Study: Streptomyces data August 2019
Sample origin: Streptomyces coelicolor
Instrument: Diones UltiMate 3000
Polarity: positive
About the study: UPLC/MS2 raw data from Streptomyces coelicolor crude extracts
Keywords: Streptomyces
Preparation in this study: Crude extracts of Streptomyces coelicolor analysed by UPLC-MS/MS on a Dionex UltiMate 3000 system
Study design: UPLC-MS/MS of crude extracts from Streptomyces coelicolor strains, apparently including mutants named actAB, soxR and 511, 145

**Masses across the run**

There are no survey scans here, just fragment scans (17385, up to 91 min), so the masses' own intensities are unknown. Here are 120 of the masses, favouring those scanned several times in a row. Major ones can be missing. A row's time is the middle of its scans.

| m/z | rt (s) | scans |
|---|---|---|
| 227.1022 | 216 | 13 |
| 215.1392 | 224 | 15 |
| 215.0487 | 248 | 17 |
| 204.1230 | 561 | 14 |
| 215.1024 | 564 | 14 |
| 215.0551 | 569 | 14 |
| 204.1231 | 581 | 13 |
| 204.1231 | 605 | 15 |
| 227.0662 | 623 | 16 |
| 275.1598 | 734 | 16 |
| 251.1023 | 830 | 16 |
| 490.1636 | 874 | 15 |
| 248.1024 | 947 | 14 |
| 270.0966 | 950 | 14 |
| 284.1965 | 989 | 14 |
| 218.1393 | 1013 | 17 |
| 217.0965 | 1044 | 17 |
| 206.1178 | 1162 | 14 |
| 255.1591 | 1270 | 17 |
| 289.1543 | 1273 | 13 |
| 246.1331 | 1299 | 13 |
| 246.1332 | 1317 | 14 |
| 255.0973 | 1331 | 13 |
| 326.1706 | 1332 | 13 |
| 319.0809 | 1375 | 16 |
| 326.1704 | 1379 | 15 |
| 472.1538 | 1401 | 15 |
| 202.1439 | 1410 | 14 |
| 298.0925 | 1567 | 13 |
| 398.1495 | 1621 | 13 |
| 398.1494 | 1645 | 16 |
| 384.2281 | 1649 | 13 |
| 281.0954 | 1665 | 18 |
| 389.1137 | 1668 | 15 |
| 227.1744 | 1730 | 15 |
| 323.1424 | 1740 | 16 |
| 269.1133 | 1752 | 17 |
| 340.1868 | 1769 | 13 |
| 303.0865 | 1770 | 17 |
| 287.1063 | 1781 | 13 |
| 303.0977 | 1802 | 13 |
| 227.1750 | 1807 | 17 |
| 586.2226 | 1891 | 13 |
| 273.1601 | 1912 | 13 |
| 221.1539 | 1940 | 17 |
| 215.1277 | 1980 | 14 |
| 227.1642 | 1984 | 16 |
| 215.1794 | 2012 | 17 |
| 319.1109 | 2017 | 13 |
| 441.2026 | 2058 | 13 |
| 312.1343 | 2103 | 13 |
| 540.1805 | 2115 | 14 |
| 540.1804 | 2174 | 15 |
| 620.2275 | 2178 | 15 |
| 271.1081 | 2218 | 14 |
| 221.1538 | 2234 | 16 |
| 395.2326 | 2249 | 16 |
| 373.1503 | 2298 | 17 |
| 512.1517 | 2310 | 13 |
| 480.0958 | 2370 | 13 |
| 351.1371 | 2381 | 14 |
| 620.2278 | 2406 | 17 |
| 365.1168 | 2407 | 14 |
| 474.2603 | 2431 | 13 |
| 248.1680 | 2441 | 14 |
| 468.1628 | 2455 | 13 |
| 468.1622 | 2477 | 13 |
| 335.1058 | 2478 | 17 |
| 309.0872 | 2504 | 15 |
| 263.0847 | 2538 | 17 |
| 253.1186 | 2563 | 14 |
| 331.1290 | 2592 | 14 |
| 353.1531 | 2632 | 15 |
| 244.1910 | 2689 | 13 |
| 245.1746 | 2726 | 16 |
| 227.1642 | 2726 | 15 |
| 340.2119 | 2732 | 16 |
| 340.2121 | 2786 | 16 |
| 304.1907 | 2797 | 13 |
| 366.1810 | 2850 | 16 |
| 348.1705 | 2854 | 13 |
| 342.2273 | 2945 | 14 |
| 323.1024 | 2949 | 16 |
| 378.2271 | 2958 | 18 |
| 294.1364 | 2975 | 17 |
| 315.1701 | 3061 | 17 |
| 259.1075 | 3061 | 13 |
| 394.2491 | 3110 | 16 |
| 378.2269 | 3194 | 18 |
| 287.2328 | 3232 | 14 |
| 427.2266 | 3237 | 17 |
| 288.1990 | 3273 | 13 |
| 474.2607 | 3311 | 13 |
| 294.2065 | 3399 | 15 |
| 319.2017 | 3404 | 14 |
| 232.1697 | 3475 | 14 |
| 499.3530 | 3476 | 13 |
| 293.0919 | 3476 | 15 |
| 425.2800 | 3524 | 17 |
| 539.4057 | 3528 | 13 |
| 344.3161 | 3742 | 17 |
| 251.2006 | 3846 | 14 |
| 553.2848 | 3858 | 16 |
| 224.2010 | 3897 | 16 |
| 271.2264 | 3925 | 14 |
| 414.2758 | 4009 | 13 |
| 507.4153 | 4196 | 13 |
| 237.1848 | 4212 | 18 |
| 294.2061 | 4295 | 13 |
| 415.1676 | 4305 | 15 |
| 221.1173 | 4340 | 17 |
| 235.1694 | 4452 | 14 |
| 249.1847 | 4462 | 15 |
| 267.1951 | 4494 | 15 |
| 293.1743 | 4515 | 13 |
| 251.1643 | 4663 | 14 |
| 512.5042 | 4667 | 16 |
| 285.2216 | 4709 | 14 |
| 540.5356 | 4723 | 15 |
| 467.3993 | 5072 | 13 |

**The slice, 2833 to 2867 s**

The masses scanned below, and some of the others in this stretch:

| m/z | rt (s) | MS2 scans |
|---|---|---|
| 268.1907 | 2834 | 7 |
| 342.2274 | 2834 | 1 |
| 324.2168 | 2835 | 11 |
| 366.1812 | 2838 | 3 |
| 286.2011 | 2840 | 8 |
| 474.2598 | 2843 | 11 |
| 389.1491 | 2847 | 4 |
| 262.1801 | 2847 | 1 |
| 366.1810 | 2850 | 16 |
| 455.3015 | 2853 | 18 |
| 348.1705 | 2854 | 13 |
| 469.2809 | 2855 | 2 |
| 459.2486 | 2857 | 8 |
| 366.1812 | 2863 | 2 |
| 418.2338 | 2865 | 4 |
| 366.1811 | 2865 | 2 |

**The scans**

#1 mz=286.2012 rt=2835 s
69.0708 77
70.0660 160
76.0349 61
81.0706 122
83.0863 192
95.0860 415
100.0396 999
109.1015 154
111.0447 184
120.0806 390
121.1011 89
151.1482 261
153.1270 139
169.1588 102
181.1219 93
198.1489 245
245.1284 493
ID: Ion formula C15H28NO4+; adduct and structure open.
Assigned peaks:
- 198.1489 C11H20NO2+
- 181.1219 C11H17O2+
- 169.1588 C11H21O+
- 153.1270 C10H17O+
- 151.1482 C11H19+
- 121.1011 C9H13+
- 120.0806 C8H10N+
- 111.0447 C6H7O2+
- 109.1015 C8H13+
- 100.0396 C4H6NO2+
- 95.0860 C7H11+
- 83.0863 C6H11+
- 81.0706 C6H9+
- 70.0660 C4H8N+
- 69.0708 C5H9+

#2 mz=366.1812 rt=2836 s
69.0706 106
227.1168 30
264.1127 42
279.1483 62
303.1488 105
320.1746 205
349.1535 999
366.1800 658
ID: Ion C21H24N3O3+, likely [M+H]+ of C21H23N3O3; structure open.
Assigned peaks:
- 366.1800 C21H24N3O3+ precursor
- 349.1535 C21H21N2O3+
- 320.1746 C20H22N3O+
- 303.1488 C20H19N2O+
- 279.1483 C18H19N2O+
- 264.1127 C16H14N3O+
- 69.0706 C5H9+

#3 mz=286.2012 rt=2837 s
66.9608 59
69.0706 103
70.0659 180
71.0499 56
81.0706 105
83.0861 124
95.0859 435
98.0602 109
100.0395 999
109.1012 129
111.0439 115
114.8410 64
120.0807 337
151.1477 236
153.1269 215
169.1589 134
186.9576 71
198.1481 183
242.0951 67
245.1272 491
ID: Ion formula C15H28NO4+; adduct and structure open.
Assigned peaks:
- 198.1481 C11H20NO2+
- 169.1589 C11H21O+
- 153.1269 C10H17O+
- 151.1477 C11H19+
- 120.0807 C8H10N+
- 111.0439 C6H7O2+
- 109.1012 C8H13+
- 100.0395 C4H6NO2+
- 98.0602 C5H8NO+
- 95.0859 C7H11+
- 83.0861 C6H11+
- 81.0706 C6H9+
- 71.0499 C4H7O+
- 70.0659 C4H8N+
- 69.0706 C5H9+

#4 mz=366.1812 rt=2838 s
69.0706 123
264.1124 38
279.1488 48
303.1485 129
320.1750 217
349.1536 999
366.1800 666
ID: Ion C21H24N3O3+, likely [M+H]+ of C21H23N3O3; structure open.
Assigned peaks:
- 366.1800 C21H24N3O3+ precursor
- 349.1536 C21H21N2O3+
- 320.1750 C20H22N3O+
- 303.1485 C20H19N2O+
- 279.1488 C18H19N2O+
- 69.0706 C5H9+

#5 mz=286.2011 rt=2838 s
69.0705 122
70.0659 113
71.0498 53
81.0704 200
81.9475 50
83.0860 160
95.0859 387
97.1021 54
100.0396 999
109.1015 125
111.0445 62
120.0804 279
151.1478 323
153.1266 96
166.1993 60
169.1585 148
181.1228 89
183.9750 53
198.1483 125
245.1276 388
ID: Ion formula C15H28NO4+; adduct and structure open.
Assigned peaks:
- 198.1483 C11H20NO2+
- 181.1228 C11H17O2+
- 169.1585 C11H21O+
- 153.1266 C10H17O+
- 151.1478 C11H19+
- 120.0804 C8H10N+
- 111.0445 C6H7O2+
- 109.1015 C8H13+
- 100.0396 C4H6NO2+
- 97.1021 C7H13+
- 95.0859 C7H11+
- 83.0860 C6H11+
- 81.0704 C6H9+
- 71.0498 C4H7O+
- 70.0659 C4H8N+
- 69.0705 C5H9+

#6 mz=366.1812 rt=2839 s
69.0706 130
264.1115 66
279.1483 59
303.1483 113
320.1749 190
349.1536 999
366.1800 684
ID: Ion C21H24N3O3+, likely [M+H]+ of C21H23N3O3; structure open.
Assigned peaks:
- 366.1800 C21H24N3O3+ precursor
- 349.1536 C21H21N2O3+
- 320.1749 C20H22N3O+
- 303.1483 C20H19N2O+
- 279.1483 C18H19N2O+
- 264.1115 C16H14N3O+
- 69.0706 C5H9+

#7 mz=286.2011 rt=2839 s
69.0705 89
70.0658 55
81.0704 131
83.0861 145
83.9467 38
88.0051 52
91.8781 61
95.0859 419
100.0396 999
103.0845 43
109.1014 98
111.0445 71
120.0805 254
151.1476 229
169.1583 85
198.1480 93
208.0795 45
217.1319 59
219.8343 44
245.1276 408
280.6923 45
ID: Ion formula C15H28NO4+; adduct and structure open.
Assigned peaks:
- 198.1480 C11H20NO2+
- 169.1583 C11H21O+
- 151.1476 C11H19+
- 120.0805 C8H10N+
- 111.0445 C6H7O2+
- 109.1014 C8H13+
- 100.0396 C4H6NO2+
- 95.0859 C7H11+
- 83.0861 C6H11+
- 81.0704 C6H9+
- 70.0658 C4H8N+
- 69.0705 C5H9+

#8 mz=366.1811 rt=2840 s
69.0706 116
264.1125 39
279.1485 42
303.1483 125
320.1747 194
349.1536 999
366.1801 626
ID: Ion C21H24N3O3+, likely [M+H]+ of C21H23N3O3; structure open.
Assigned peaks:
- 366.1801 C21H24N3O3+ precursor
- 349.1536 C21H21N2O3+
- 320.1747 C20H22N3O+
- 303.1483 C20H19N2O+
- 279.1485 C18H19N2O+
- 69.0706 C5H9+

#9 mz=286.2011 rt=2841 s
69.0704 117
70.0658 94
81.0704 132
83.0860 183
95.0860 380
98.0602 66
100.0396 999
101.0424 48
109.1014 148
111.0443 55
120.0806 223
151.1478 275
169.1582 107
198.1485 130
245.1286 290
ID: Ion formula C15H28NO4+; adduct and structure open.
Assigned peaks:
- 198.1485 C11H20NO2+
- 169.1582 C11H21O+
- 151.1478 C11H19+
- 120.0806 C8H10N+
- 111.0443 C6H7O2+
- 109.1014 C8H13+
- 100.0396 C4H6NO2+
- 98.0602 C5H8NO+
- 95.0860 C7H11+
- 83.0860 C6H11+
- 81.0704 C6H9+
- 70.0658 C4H8N+
- 69.0704 C5H9+

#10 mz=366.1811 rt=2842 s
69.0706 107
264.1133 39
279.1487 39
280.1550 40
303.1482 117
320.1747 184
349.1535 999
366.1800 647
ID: Ion C21H24N3O3+, likely [M+H]+ of C21H23N3O3; structure open.
Assigned peaks:
- 366.1800 C21H24N3O3+ precursor
- 349.1535 C21H21N2O3+
- 320.1747 C20H22N3O+
- 303.1482 C20H19N2O+
- 69.0706 C5H9+

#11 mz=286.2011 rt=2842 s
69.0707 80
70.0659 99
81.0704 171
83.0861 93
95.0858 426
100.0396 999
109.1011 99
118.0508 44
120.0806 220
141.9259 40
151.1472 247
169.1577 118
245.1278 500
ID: Ion formula C15H28NO4+; adduct and structure open.
Assigned peaks:
- 169.1577 C11H21O+
- 151.1472 C11H19+
- 120.0806 C8H10N+
- 118.0508 C4H8NO3+
- 109.1011 C8H13+
- 100.0396 C4H6NO2+
- 95.0858 C7H11+
- 83.0861 C6H11+
- 81.0704 C6H9+
- 70.0659 C4H8N+
- 69.0707 C5H9+

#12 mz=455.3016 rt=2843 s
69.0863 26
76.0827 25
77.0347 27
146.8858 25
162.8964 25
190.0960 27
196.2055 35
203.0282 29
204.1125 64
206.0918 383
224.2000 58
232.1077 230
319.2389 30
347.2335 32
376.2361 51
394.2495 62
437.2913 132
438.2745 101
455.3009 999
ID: Ion formula C26H39N4O3+; adduct and structure open.
Assigned peaks:
- 455.3009 C26H39N4O3+ precursor
- 438.2745 C26H36N3O3+
- 437.2913 C26H37N4O2+
- 394.2495 C24H32N3O2+
- 376.2361 C24H30N3O+
- 232.1077 C12H14N3O2+
- 224.2000 C14H26NO+
- 206.0918 C10H12N3O2+
- 204.1125 C11H14N3O+
- 196.2055 C13H26N+
- 190.0960 C10H12N3O+

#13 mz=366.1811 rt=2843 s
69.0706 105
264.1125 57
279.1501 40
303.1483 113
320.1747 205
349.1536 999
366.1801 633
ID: Ion C21H24N3O3+, likely [M+H]+ of C21H23N3O3; structure open.
Assigned peaks:
- 366.1801 C21H24N3O3+ precursor
- 349.1536 C21H21N2O3+
- 320.1747 C20H22N3O+
- 303.1483 C20H19N2O+
- 279.1501 C18H19N2O+
- 264.1125 C16H14N3O+
- 69.0706 C5H9+

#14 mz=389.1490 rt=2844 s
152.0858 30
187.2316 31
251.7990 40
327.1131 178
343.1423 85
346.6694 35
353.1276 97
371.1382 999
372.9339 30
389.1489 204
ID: Precursor loses H2O to 371.1382. Formula candidates: C23H21N2O4+, score 0.54; C20H22FN2O5+, score 0.35. Top candidate: [M+H]+ of C23H20N2O4. If C23H21N2O4+: peaks explained: 371.1382 C23H19N2O3+, 353.1276 C23H17N2O2+, 343.1423 C22H19N2O2+, 327.1131 C21H15N2O2+. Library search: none.

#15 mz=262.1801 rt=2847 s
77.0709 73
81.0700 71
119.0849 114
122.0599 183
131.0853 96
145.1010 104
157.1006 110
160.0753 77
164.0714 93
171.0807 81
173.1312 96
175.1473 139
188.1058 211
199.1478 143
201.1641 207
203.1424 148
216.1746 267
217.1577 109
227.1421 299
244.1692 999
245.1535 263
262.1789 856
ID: Ion formula C16H24NO2+; adduct and structure open.
Assigned peaks:
- 262.1789 C16H24NO2+ precursor
- 245.1535 C16H21O2+
- 244.1692 C16H22NO+
- 227.1421 C16H19O+
- 217.1577 C15H21O+
- 216.1746 C15H22N+
- 203.1424 C14H19O+
- 201.1641 C15H21+
- 199.1478 C15H19+
- 188.1058 C12H14NO+
- 175.1473 C13H19+
- 173.1312 C13H17+
- 164.0714 C9H10NO2+
- 160.0753 C10H10NO+
- 157.1006 C12H13+
- 145.1010 C11H13+
- 131.0853 C10H11+
- 122.0599 C7H8NO+
- 119.0849 C9H11+
- 81.0700 C6H9+

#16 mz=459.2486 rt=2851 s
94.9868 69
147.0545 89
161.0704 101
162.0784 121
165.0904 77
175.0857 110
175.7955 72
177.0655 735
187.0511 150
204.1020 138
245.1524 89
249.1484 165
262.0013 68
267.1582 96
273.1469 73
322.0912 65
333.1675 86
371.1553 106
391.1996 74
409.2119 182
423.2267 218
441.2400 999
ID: Ion C25H35N2O6+, likely [M+H]+ of C25H34N2O6; structure open.
Assigned peaks:
- 441.2400 C25H33N2O5+
- 423.2267 C25H31N2O4+
- 409.2119 C24H29N2O4+
- 391.1996 C24H27N2O3+
- 333.1675 C19H25O5+
- 273.1469 C17H21O3+
- 267.1582 C15H23O4+
- 249.1484 C15H21O3+
- 245.1524 C16H21O2+
- 204.1020 C12H14NO2+
- 187.0511 C10H7N2O2+
- 177.0655 C9H9N2O2+
- 175.0857 C10H11N2O+
- 165.0904 C10H13O2+
- 161.0704 C9H9N2O+
- 147.0545 C8H7N2O+

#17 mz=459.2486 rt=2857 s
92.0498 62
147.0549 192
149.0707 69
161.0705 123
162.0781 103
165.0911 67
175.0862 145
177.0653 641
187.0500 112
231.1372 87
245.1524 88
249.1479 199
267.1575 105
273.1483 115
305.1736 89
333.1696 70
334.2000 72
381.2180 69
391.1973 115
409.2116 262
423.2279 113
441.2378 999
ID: Ion C25H35N2O6+, likely [M+H]+ of C25H34N2O6; structure open.
Assigned peaks:
- 441.2378 C25H33N2O5+
- 423.2279 C25H31N2O4+
- 409.2116 C24H29N2O4+
- 381.2180 C23H29N2O3+
- 334.2000 C19H28NO4+
- 333.1696 C19H25O5+
- 305.1736 C18H25O4+
- 273.1483 C17H21O3+
- 267.1575 C15H23O4+
- 249.1479 C15H21O3+
- 245.1524 C16H21O2+
- 231.1372 C15H19O2+
- 187.0500 C10H7N2O2+
- 177.0653 C9H9N2O2+
- 175.0862 C10H11N2O+
- 165.0911 C10H13O2+
- 161.0705 C9H9N2O+
- 149.0707 C8H9N2O+
- 147.0549 C8H7N2O+
- 92.0498 C6H6N+

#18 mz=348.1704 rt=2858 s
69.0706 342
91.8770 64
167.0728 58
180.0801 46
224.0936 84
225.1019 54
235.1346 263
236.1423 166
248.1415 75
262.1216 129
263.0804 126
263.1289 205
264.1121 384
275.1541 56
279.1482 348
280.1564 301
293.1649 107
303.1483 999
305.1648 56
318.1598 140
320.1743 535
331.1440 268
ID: Ion C21H22N3O2+, likely [M+H]+ of C21H21N3O2; structure open.
Assigned peaks:
- 331.1440 C21H19N2O2+
- 320.1743 C20H22N3O+
- 318.1598 C20H20N3O+
- 305.1648 C20H21N2O+
- 303.1483 C20H19N2O+
- 293.1649 C19H21N2O+
- 279.1482 C18H19N2O+
- 275.1541 C19H19N2+
- 264.1121 C16H14N3O+
- 263.0804 C16H11N2O2+
- 262.1216 C18H16NO+
- 248.1415 C18H18N+
- 236.1423 C17H18N+
- 225.1019 C14H13N2O+
- 180.0801 C13H10N+
- 69.0706 C5H9+

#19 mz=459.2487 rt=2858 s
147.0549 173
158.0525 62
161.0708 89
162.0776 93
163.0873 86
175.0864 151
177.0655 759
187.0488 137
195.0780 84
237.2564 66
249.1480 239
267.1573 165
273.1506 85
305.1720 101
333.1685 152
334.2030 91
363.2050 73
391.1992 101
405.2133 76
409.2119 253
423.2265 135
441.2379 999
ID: Ion C25H35N2O6+, likely [M+H]+ of C25H34N2O6; structure open.
Assigned peaks:
- 441.2379 C25H33N2O5+
- 423.2265 C25H31N2O4+
- 409.2119 C24H29N2O4+
- 391.1992 C24H27N2O3+
- 363.2050 C23H27N2O2+
- 333.1685 C19H25O5+
- 267.1573 C15H23O4+
- 249.1480 C15H21O3+
- 187.0488 C10H7N2O2+
- 177.0655 C9H9N2O2+
- 175.0864 C10H11N2O+
- 163.0873 C9H11N2O+
- 161.0708 C9H9N2O+
- 147.0549 C8H7N2O+

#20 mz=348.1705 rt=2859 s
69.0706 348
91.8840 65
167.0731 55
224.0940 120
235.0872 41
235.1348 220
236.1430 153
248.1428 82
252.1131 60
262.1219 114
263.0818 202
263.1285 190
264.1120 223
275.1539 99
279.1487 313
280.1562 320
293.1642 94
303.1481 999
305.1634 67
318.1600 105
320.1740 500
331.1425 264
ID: Ion C21H22N3O2+, likely [M+H]+ of C21H21N3O2; structure open.
Assigned peaks:
- 331.1425 C21H19N2O2+
- 320.1740 C20H22N3O+
- 318.1600 C20H20N3O+
- 305.1634 C20H21N2O+
- 303.1481 C20H19N2O+
- 293.1642 C19H21N2O+
- 279.1487 C18H19N2O+
- 275.1539 C19H19N2+
- 264.1120 C16H14N3O+
- 263.0818 C16H11N2O2+
- 262.1219 C18H16NO+
- 252.1131 C15H14N3O+
- 248.1428 C18H18N+
- 236.1430 C17H18N+
- 235.0872 C15H11N2O+
- 69.0706 C5H9+

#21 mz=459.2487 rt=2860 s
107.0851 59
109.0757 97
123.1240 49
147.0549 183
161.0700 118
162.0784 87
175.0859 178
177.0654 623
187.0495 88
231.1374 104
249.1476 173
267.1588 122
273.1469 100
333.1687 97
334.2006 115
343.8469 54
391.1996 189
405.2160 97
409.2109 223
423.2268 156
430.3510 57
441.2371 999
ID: Ion C25H35N2O6+, likely [M+H]+ of C25H34N2O6; structure open.
Assigned peaks:
- 441.2371 C25H33N2O5+
- 423.2268 C25H31N2O4+
- 409.2109 C24H29N2O4+
- 405.2160 C25H29N2O3+
- 391.1996 C24H27N2O3+
- 334.2006 C19H28NO4+
- 333.1687 C19H25O5+
- 273.1469 C17H21O3+
- 267.1588 C15H23O4+
- 249.1476 C15H21O3+
- 231.1374 C15H19O2+
- 187.0495 C10H7N2O2+
- 177.0654 C9H9N2O2+
- 175.0859 C10H11N2O+
- 161.0700 C9H9N2O+
- 147.0549 C8H7N2O+
- 109.0757 C6H9N2+
- 107.0851 C8H11+

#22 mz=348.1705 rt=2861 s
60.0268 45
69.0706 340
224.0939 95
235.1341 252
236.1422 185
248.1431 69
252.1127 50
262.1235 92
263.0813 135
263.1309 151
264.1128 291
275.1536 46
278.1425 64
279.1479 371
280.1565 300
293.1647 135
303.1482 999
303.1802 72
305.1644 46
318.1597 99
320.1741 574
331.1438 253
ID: Ion C21H22N3O2+, likely [M+H]+ of C21H21N3O2; structure open.
Assigned peaks:
- 331.1438 C21H19N2O2+
- 320.1741 C20H22N3O+
- 318.1597 C20H20N3O+
- 305.1644 C20H21N2O+
- 303.1482 C20H19N2O+
- 293.1647 C19H21N2O+
- 279.1479 C18H19N2O+
- 275.1536 C19H19N2+
- 264.1128 C16H14N3O+
- 263.0813 C16H11N2O2+
- 262.1235 C18H16NO+
- 252.1127 C15H14N3O+
- 248.1431 C18H18N+
- 236.1422 C17H18N+
- 69.0706 C5H9+

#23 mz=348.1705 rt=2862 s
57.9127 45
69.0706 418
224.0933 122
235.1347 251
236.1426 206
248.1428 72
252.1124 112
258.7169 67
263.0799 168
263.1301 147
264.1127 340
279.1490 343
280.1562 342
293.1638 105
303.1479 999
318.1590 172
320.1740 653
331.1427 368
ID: Ion C21H22N3O2+, likely [M+H]+ of C21H21N3O2; structure open.
Assigned peaks:
- 331.1427 C21H19N2O2+
- 320.1740 C20H22N3O+
- 318.1590 C20H20N3O+
- 303.1479 C20H19N2O+
- 293.1638 C19H21N2O+
- 279.1490 C18H19N2O+
- 264.1127 C16H14N3O+
- 263.0799 C16H11N2O2+
- 252.1124 C15H14N3O+
- 248.1428 C18H18N+
- 236.1426 C17H18N+
- 69.0706 C5H9+

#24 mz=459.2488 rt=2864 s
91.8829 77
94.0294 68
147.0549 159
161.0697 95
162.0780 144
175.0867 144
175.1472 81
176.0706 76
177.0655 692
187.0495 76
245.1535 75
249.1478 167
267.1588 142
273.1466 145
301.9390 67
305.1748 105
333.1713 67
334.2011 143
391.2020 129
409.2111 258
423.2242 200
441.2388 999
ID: Ion C25H35N2O6+, likely [M+H]+ of C25H34N2O6; structure open.
Assigned peaks:
- 441.2388 C25H33N2O5+
- 423.2242 C25H31N2O4+
- 409.2111 C24H29N2O4+
- 391.2020 C24H27N2O3+
- 334.2011 C19H28NO4+
- 305.1748 C18H25O4+
- 273.1466 C17H21O3+
- 267.1588 C15H23O4+
- 249.1478 C15H21O3+
- 245.1535 C16H21O2+
- 187.0495 C10H7N2O2+
- 177.0655 C9H9N2O2+
- 176.0706 C10H10NO2+
- 175.1472 C13H19+
- 175.0867 C10H11N2O+
- 161.0697 C9H9N2O+
- 147.0549 C8H7N2O+
- 94.0294 C5H4NO+

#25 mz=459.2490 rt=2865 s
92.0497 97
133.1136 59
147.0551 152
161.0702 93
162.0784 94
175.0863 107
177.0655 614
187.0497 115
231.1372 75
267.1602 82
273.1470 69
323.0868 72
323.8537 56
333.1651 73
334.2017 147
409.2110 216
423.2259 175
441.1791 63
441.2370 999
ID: Ion C25H35N2O6+, likely [M+H]+ of C25H34N2O6; structure open.
Assigned peaks:
- 441.2370 C25H33N2O5+
- 423.2259 C25H31N2O4+
- 409.2110 C24H29N2O4+
- 334.2017 C19H28NO4+
- 273.1470 C17H21O3+
- 267.1602 C15H23O4+
- 231.1372 C15H19O2+
- 187.0497 C10H7N2O2+
- 177.0655 C9H9N2O2+
- 175.0863 C10H11N2O+
- 161.0702 C9H9N2O+
- 147.0551 C8H7N2O+
- 92.0497 C6H6N+

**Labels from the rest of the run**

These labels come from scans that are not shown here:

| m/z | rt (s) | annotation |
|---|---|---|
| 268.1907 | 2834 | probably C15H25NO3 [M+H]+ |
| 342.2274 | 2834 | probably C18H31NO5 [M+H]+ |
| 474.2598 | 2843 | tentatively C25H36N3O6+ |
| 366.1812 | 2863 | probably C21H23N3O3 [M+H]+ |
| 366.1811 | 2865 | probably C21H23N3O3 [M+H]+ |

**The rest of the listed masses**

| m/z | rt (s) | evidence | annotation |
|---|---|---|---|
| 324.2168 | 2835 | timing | probably [M+H-H2O]+ of the molecule that gives 342.2274 (C18H31NO5) |
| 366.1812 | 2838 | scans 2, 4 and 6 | probably C21H23N3O3 [M+H]+ |
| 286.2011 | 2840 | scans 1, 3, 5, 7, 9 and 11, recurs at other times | C15H28NO4+ (perhaps background, or a peak's tail) |
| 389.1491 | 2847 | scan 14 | not assigned |
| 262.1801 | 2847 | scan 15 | C16H24NO2+ |
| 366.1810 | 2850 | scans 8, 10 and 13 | probably C21H23N3O3 [M+H]+ |
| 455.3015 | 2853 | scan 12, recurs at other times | C26H39N4O3+ (perhaps background, or a peak's tail) |
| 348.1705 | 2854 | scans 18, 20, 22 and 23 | probably C21H21N3O2 [M+H]+ |
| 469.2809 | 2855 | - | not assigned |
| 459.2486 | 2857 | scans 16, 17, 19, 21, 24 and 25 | probably C25H34N2O6 [M+H]+ |
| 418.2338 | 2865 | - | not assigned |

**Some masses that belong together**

- At 2834 s, 2 masses probably come from one molecule, C18H31NO5: 342.2274 [M+H]+ and 324.2168 [M+H-H2O]+.